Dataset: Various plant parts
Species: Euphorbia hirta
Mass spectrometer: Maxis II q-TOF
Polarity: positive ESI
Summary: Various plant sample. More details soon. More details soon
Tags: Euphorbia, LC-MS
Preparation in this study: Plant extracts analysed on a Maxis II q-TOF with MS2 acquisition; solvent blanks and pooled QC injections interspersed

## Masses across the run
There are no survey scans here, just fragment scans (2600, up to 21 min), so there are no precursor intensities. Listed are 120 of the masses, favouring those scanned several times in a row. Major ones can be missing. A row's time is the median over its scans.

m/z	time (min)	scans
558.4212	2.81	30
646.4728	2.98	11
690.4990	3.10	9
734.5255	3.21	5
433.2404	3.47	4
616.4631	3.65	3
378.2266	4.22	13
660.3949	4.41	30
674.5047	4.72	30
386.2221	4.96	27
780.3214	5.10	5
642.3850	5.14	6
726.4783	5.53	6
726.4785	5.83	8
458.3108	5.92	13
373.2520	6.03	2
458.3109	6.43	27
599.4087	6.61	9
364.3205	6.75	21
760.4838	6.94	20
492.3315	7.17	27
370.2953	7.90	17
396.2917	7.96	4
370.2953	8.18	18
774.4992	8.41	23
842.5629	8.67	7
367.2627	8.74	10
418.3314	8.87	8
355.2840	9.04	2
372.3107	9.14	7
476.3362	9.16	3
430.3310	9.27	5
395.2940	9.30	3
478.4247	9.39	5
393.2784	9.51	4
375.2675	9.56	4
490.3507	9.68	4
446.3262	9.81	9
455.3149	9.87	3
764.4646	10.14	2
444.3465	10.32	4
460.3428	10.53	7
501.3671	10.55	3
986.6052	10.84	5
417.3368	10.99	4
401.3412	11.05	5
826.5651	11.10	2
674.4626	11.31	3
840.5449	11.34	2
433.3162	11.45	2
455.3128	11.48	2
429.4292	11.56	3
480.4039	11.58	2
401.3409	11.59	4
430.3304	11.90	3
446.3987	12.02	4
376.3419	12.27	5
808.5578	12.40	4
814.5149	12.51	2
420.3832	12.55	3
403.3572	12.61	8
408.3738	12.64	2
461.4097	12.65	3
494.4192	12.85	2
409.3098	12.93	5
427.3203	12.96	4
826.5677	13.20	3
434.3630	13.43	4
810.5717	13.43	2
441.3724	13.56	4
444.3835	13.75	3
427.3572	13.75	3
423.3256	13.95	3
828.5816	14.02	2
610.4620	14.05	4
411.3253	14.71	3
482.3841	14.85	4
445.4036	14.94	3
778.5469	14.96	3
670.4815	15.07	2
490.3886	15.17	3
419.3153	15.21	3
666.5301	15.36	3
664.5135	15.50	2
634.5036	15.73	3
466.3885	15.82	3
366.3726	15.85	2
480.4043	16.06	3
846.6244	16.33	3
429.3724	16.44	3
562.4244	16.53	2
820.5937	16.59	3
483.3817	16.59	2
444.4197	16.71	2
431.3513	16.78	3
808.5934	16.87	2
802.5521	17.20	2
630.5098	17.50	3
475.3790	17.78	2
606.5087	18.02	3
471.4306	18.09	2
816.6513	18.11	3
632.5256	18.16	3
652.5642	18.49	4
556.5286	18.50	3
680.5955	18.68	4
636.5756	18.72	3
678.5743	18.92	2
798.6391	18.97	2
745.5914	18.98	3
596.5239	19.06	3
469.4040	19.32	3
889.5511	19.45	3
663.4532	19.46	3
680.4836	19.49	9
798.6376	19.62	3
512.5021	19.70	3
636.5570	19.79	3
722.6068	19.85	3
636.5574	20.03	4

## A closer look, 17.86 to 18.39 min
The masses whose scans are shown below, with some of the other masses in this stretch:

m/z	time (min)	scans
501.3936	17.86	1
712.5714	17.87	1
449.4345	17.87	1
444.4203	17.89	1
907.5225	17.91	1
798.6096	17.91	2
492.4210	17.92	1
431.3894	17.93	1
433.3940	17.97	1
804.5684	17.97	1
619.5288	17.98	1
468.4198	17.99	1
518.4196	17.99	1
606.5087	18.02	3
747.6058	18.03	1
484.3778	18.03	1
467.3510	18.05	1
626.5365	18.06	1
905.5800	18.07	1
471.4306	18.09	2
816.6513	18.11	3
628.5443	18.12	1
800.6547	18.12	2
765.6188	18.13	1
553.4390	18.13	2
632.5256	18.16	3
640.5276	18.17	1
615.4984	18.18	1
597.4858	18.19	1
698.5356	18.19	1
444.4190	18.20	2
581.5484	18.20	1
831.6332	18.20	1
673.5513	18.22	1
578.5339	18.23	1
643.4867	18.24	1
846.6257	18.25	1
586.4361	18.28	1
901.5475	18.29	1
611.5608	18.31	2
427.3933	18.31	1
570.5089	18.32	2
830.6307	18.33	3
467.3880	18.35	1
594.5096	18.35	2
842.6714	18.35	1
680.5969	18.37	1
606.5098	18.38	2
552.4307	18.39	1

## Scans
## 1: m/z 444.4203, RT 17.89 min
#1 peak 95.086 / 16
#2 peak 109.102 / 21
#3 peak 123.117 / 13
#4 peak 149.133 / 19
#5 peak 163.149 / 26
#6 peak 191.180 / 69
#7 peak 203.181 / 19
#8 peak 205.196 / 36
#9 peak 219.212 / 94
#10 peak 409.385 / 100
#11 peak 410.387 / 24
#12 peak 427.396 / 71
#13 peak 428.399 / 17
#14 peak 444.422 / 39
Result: Best ion formula, uncertain: C30H54NO+. A better scan would help confirm this.

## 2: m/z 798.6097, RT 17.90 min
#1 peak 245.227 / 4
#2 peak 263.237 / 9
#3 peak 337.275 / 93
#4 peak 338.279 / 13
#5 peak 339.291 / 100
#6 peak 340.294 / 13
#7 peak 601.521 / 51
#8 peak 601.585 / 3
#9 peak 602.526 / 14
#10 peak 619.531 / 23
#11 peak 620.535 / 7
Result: Formula only (level 4): ion C45H84NO10+; adduct uncertain.
Fragment ions: 263.237 C18H31O+ | 337.275 C24H35N+• | 339.291 C24H37N+• | 601.521 C42H67NO+•

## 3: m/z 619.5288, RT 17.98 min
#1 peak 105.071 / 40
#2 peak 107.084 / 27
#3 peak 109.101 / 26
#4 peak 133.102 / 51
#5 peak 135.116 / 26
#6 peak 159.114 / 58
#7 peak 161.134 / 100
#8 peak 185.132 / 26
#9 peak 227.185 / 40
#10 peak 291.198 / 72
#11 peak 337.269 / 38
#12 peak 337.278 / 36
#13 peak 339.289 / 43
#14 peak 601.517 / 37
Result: Best ion formula, uncertain: C39H71O5+.

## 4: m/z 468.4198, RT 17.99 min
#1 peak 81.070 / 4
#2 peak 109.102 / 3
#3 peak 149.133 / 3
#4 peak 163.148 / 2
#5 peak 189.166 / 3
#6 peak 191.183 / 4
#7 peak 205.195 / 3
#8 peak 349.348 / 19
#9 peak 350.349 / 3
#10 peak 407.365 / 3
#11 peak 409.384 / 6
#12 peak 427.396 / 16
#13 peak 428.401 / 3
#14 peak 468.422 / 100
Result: Fragments with one fitting formula: 163.148 C12H19+. No formula scored well. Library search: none.

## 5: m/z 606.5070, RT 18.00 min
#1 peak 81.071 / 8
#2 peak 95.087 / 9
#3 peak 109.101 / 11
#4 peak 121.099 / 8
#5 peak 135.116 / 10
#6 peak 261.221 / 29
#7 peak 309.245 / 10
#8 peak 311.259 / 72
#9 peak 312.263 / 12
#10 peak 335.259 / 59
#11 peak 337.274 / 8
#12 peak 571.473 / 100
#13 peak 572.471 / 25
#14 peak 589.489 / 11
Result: Ion formula C37H68NO5+; adduct and structure open. Estimated probability 1.00. Likely class: Glycerolipids.
Fragment ions: 109.101 C8H13+ | 261.221 C18H29O+ | 309.245 C22H31N+• | 311.259 C22H33N+• | 337.274 C21H37O3+ | 571.473 C37H63O4+ (H2O + NH3 lost)

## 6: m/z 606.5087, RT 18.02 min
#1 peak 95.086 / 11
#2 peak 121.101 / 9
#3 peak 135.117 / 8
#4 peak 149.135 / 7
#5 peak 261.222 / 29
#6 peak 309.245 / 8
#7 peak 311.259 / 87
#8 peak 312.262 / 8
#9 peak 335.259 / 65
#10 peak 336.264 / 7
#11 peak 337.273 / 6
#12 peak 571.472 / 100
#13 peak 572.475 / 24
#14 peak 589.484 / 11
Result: Ion formula C37H68NO5+; adduct and structure open. Estimated probability 1.00. Likely class: Glycerolipids.
Fragment ions: 95.086 C7H11+ | 261.222 C18H29O+ | 311.259 C22H33N+• | 335.259 C21H35O3+ | 337.273 C21H37O3+ | 571.472 C37H63O4+ (H2O + NH3 lost)

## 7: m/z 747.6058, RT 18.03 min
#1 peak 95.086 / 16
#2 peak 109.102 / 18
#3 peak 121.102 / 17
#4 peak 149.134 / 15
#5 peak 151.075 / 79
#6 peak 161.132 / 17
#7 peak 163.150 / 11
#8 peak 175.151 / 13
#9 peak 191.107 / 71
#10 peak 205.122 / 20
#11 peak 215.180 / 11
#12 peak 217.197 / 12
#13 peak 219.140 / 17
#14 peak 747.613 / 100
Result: Fragments with one fitting formula: 95.086 C7H11+. No formula scored well. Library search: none.

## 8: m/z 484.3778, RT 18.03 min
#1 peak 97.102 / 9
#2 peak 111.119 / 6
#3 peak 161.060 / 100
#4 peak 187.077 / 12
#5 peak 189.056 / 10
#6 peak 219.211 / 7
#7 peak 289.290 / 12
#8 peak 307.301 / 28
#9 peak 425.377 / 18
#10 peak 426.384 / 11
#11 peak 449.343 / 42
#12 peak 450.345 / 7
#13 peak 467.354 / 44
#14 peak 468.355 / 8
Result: Best ion formula, uncertain: C31H50NO3+.

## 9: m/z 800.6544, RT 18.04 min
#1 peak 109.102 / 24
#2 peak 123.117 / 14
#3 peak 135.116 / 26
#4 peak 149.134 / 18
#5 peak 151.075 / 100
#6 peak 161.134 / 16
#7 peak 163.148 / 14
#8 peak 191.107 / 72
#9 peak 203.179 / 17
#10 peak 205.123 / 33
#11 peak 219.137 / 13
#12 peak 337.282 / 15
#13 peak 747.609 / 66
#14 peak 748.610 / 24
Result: C53H86NO4+; most likely C53H82O4 as [M+NH4]+. No structure assigned. Estimated probability 0.80.
Fragment ions: 151.075 C9H11O2+ | 163.148 C12H19+ | 191.107 C12H15O2+ | 203.179 C15H23+ | 219.137 C14H19O2+

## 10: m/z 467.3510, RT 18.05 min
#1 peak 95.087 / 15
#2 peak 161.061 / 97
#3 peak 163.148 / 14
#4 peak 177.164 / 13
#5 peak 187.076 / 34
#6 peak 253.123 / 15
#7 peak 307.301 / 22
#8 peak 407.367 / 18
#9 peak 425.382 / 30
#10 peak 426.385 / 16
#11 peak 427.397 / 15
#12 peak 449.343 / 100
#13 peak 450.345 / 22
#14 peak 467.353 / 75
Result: Ion formula C31H47O3+; adduct and structure open.

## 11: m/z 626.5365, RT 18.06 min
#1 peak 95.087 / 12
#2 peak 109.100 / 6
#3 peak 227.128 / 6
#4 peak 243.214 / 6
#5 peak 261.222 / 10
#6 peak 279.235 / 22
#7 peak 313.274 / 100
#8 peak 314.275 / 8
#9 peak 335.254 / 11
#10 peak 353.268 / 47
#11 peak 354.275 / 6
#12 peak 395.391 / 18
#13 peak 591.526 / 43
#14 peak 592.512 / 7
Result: Best ion formula, uncertain: C37H72NO6+.
Fragment ions: 313.274 C19H37O3+ | 353.268 C21H37O4+

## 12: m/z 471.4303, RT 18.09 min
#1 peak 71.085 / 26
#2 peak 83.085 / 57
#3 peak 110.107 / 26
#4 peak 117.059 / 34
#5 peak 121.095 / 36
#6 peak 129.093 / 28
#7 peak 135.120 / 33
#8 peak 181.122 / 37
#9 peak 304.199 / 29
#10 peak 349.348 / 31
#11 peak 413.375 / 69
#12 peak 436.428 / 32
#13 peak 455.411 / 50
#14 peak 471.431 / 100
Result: Best ion formula, uncertain: C31H55N2O+. Some main peaks are unassigned, so the spectrum may be mixed.

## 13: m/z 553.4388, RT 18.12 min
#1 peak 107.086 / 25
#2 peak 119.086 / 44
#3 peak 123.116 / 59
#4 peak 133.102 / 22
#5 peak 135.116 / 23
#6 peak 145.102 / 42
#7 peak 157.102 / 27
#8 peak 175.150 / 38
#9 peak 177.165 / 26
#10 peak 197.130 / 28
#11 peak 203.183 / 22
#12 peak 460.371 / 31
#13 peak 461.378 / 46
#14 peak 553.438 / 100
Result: C40H57O+; most likely C40H56O as [M+H]+. No structure assigned. A better scan would help confirm this. Estimated probability 0.80.
Fragment ions: 107.086 C8H11+ | 119.086 C9H11+ | 461.378 C33H49O+ (C7H8 lost) | 553.438 precursor
Possible structures for C40H56O [M+H]+ (probability): beta-Cryptoxanthin, CC(C=CC=C(C)C=CC1=C(C)CCCC1(C)C)=CC=CC=C(C)C=CC=C(C)C=CC1=C(C)CC(O)CC1(C)C, p=0.07 | Mutatochrome, CC(C=CC=C(C)C=CC1=C(C)CCCC1(C)C)=CC=CC=C(C)C=CC=C(C)C1C=C2C(C)(C)CCCC2(C)O1, p=0.04 | beta-carotene 5,6-epoxide, CC(C=CC=C(C)C=CC1=C(C)CCCC1(C)C)=CC=CC=C(C)C=CC=C(C)C=CC12OC1(C)CCCC2(C)C, p=0.03 | none of these, p=0.86

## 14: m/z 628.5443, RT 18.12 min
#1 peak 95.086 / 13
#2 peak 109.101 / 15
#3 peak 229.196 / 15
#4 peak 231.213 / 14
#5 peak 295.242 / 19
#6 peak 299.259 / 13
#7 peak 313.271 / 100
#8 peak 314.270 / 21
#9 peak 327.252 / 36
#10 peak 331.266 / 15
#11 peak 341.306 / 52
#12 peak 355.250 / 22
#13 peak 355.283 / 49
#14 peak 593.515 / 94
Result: Fragments with one fitting formula: 109.101 C8H13+, 95.086 C7H11+. No formula scored well. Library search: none.

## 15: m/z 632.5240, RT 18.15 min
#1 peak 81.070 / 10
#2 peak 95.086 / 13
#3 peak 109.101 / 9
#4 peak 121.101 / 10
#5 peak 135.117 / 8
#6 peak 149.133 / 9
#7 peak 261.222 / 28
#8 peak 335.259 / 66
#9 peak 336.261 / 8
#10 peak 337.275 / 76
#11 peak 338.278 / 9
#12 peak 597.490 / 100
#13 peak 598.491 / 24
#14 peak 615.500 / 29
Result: Ion formula C39H70NO5+; adduct and structure open.

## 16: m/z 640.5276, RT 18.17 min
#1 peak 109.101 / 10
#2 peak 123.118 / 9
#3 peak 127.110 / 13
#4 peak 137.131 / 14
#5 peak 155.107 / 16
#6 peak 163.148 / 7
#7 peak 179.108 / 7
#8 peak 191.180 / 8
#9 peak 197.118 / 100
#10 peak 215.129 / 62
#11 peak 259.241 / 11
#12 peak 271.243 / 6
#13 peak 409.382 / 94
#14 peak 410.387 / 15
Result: Fragments with one fitting formula: 163.148 C12H19+, 109.101 C8H13+. No formula scored well. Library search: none.

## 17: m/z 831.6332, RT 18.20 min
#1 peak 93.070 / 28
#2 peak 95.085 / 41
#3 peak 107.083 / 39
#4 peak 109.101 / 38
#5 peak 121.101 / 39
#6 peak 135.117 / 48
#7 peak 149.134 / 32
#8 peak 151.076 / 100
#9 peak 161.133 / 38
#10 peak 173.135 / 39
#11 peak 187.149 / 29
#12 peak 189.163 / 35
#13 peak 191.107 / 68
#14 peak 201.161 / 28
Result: Fragments with one fitting formula: 151.076 C9H11O2+, 109.101 C8H13+, 95.085 C7H11+. No formula scored well. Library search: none.

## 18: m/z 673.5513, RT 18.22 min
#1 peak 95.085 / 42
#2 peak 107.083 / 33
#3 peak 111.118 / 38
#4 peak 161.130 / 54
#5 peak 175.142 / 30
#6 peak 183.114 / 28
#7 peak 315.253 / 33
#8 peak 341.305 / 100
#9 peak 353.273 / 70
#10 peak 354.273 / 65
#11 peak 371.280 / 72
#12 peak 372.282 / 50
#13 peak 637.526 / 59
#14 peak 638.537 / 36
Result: Ion formula C41H73N2O5+; adduct and structure open. Another ion of the same compound would help confirm this.

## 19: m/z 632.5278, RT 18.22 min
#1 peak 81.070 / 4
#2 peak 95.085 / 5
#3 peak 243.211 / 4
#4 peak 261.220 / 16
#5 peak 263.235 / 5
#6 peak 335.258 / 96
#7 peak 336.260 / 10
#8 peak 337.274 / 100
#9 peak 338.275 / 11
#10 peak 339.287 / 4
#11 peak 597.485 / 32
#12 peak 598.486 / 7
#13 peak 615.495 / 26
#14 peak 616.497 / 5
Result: C39H70NO5+; most likely C39H66O5 as [M+NH4]+. No structure assigned. Estimated probability 0.98. Likely class: Glycerolipids.
Fragment ions: 95.085 C7H11+ | 243.211 C18H27+ | 261.220 C18H29O+ | 335.258 C21H35O3+ | 337.274 C21H37O3+ | 597.485 C39H65O4+ (H2O + NH3 lost) | 615.495 C39H67O5+ (NH3 lost)

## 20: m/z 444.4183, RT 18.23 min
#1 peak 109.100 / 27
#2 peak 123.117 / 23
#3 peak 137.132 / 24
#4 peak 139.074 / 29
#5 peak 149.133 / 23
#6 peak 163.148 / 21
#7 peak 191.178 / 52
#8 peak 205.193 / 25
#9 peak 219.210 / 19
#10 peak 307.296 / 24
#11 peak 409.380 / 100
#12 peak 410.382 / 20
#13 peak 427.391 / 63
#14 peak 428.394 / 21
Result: C30H54NO+; most likely C30H50O as [M+NH4]+. No structure assigned.

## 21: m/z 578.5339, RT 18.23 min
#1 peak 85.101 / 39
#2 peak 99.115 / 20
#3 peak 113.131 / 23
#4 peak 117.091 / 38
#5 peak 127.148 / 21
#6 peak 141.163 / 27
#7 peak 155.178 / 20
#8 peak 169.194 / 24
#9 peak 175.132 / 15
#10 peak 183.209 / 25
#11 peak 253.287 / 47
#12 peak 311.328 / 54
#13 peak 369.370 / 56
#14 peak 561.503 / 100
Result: Fragments with one fitting formula: 127.148 C9H19+, 117.091 C6H13O2+, 85.101 C6H13+. No formula scored well. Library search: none.

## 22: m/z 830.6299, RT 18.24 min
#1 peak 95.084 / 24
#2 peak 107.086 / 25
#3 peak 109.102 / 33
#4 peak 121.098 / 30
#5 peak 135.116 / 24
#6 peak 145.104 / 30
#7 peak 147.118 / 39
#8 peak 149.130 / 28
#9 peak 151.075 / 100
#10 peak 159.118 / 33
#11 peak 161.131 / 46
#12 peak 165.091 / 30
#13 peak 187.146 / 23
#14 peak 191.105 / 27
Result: Fragments with one fitting formula: 165.091 C10H13O2+, 107.086 C8H11+. No formula scored well. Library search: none.

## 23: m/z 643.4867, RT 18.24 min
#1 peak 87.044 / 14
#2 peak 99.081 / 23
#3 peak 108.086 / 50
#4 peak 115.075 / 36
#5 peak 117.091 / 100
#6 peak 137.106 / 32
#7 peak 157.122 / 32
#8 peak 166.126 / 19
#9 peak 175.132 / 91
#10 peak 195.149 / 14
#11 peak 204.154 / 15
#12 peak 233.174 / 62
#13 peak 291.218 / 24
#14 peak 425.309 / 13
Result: Fragments with one fitting formula: 157.122 C9H17O2+, 137.106 C8H13N2+, 117.091 C6H13O2+, 87.044 C4H7O2+. No formula scored well. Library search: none.

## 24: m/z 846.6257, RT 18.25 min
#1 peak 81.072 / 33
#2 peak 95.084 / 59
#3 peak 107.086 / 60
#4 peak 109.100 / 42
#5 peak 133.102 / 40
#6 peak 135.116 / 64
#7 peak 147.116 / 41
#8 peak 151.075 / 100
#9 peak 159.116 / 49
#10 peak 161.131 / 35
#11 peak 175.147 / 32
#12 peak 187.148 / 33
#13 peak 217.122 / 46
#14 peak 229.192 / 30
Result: Fragments with one fitting formula: 147.116 C11H15+. No formula scored well. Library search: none.

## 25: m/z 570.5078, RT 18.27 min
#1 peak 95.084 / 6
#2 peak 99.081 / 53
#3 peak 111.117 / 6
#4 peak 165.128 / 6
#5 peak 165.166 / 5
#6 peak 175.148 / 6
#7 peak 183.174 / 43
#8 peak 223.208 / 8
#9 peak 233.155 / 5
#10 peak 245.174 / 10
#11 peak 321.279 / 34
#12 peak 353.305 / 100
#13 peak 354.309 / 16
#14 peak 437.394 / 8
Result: Best ion formula, uncertain: C34H68NO5+.
Fragment ions: 99.081 C6H11O+ | 111.117 C8H15+ | 175.148 C13H19+ | 183.174 C12H23O+ | 245.174 C13H25O4+ | 353.305 C22H41O3+

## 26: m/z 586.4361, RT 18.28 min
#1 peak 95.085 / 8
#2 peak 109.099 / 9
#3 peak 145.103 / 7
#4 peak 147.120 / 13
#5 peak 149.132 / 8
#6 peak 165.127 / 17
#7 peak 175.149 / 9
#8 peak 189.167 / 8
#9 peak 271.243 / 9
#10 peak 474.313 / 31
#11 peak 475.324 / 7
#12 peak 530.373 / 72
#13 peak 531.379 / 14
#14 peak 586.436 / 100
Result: Best ion formula, uncertain: C38H56N3O2+. Estimated probability 0.60.
Fragment ions: 95.085 C7H11+ | 165.127 C11H17O+ | 530.373 C34H48N3O2+ (C4H8 lost) | 586.436 precursor

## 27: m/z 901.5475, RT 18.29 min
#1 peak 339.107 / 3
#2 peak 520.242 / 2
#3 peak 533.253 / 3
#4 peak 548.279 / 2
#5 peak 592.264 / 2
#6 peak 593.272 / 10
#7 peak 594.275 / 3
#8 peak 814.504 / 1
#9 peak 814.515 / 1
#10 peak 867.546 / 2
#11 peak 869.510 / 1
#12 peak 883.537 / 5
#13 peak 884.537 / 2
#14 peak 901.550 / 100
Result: Best ion formula, uncertain: C55H73N4O7+. A better scan would help confirm this.

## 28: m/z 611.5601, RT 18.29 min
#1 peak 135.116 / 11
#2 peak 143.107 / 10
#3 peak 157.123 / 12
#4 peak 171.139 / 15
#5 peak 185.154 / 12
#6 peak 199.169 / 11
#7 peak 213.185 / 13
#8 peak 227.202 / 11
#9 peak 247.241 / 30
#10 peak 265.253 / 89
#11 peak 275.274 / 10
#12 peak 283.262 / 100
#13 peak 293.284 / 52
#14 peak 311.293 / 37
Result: Best ion formula, uncertain: C38H75O5+. Estimated probability 0.58.
Fragment ions: 143.107 C8H15O2+ | 185.154 C11H21O2+ | 199.169 C12H23O2+ | 213.185 C13H25O2+ | 247.241 C18H31+ | 275.274 C20H35+ | 283.262 C18H35O2+ | 293.284 C20H37O+ | 311.293 C20H39O2+

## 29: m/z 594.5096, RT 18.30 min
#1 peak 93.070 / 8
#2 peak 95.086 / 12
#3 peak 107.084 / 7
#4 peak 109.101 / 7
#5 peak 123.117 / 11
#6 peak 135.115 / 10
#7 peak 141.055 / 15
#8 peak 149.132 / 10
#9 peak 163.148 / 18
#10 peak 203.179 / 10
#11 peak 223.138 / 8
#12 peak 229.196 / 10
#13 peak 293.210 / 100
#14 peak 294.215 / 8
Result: Best ion formula, uncertain: C36H68NO5+.
Fragment ions: 93.070 C7H9+ | 109.101 C8H13+ | 163.148 C12H19+ | 203.179 C15H23+ | 293.210 C18H29O3+

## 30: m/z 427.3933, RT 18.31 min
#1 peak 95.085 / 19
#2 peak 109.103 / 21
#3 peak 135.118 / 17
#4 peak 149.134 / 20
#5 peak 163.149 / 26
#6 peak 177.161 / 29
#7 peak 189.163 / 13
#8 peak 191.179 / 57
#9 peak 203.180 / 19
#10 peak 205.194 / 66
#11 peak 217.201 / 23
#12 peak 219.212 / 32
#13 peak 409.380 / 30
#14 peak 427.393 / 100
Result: C30H51O+; most likely C30H50O as [M+H]+. No structure assigned. A better scan would help confirm this. Estimated probability 0.83.
Fragment ions: 95.085 C7H11+ | 163.149 C12H19+ | 189.163 C14H21+ | 191.179 C14H23+ | 205.194 C15H25+ | 409.380 C30H49+ (H2O lost) | 427.393 precursor

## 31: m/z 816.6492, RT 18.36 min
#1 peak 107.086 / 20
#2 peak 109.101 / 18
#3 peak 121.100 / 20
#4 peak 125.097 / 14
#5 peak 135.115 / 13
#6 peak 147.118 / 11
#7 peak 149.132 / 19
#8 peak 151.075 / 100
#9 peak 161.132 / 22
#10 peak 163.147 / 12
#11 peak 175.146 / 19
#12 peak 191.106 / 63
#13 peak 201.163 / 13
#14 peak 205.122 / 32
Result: Fragments with one fitting formula: 163.147 C12H19+, 109.101 C8H13+. No formula scored well. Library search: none.

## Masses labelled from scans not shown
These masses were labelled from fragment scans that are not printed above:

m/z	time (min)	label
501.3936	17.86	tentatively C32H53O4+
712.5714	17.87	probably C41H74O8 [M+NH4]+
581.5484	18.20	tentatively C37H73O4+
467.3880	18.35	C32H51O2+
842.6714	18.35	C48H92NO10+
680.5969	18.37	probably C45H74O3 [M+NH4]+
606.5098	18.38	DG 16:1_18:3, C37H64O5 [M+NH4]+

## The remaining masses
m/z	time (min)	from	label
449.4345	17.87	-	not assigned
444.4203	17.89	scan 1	tentatively C30H54NO+
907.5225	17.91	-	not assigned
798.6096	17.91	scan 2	C45H84NO10+
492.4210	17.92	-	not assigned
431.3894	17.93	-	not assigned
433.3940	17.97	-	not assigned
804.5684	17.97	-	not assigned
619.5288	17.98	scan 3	tentatively C39H71O5+
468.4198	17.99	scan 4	not assigned
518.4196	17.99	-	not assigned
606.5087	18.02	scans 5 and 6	C37H68NO5+
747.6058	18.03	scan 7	not assigned
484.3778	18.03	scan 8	tentatively C31H50NO3+
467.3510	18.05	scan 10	probably C31H47O3+
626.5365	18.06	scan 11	tentatively C37H72NO6+
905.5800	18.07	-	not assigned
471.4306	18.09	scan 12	tentatively C31H55N2O+ (the spectrum may be mixed)
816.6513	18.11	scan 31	not assigned
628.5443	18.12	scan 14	not assigned
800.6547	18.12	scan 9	probably C53H82O4 [M+NH4]+
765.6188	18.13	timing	probably [M+H-H2O]+ of the molecule that gives 800.6547 (C53H82O4)
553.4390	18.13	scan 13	probably C40H56O [M+H]+
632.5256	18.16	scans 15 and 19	probably C39H66O5 [M+NH4]+
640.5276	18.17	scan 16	not assigned
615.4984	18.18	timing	probably [M+H]+ of the molecule that gives 632.5256 (C39H66O5)
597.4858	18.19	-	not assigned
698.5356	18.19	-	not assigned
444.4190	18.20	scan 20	probably C30H50O [M+NH4]+
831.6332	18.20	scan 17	not assigned
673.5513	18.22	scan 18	probably C41H73N2O5+
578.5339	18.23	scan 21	not assigned
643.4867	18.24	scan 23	not assigned
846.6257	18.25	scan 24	not assigned
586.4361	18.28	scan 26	tentatively C38H56N3O2+
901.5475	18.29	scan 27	tentatively C55H73N4O7+
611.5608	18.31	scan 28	tentatively C38H75O5+
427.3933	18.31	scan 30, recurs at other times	probably C30H50O [M+H]+ (perhaps background, or a peak's tail)
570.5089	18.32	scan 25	tentatively C34H68NO5+
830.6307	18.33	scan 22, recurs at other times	not assigned (perhaps background, or a peak's tail)
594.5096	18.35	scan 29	tentatively C36H68NO5+
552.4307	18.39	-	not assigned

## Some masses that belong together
- At 18.12 min, 2 masses probably come from one molecule, C53H82O4: 800.6547 [M+NH4]+ and 765.6188 [M+H-H2O]+.
- At 18.16 min, 2 masses probably come from one molecule, C39H66O5: 632.5256 [M+NH4]+ and 615.4984 [M+H]+.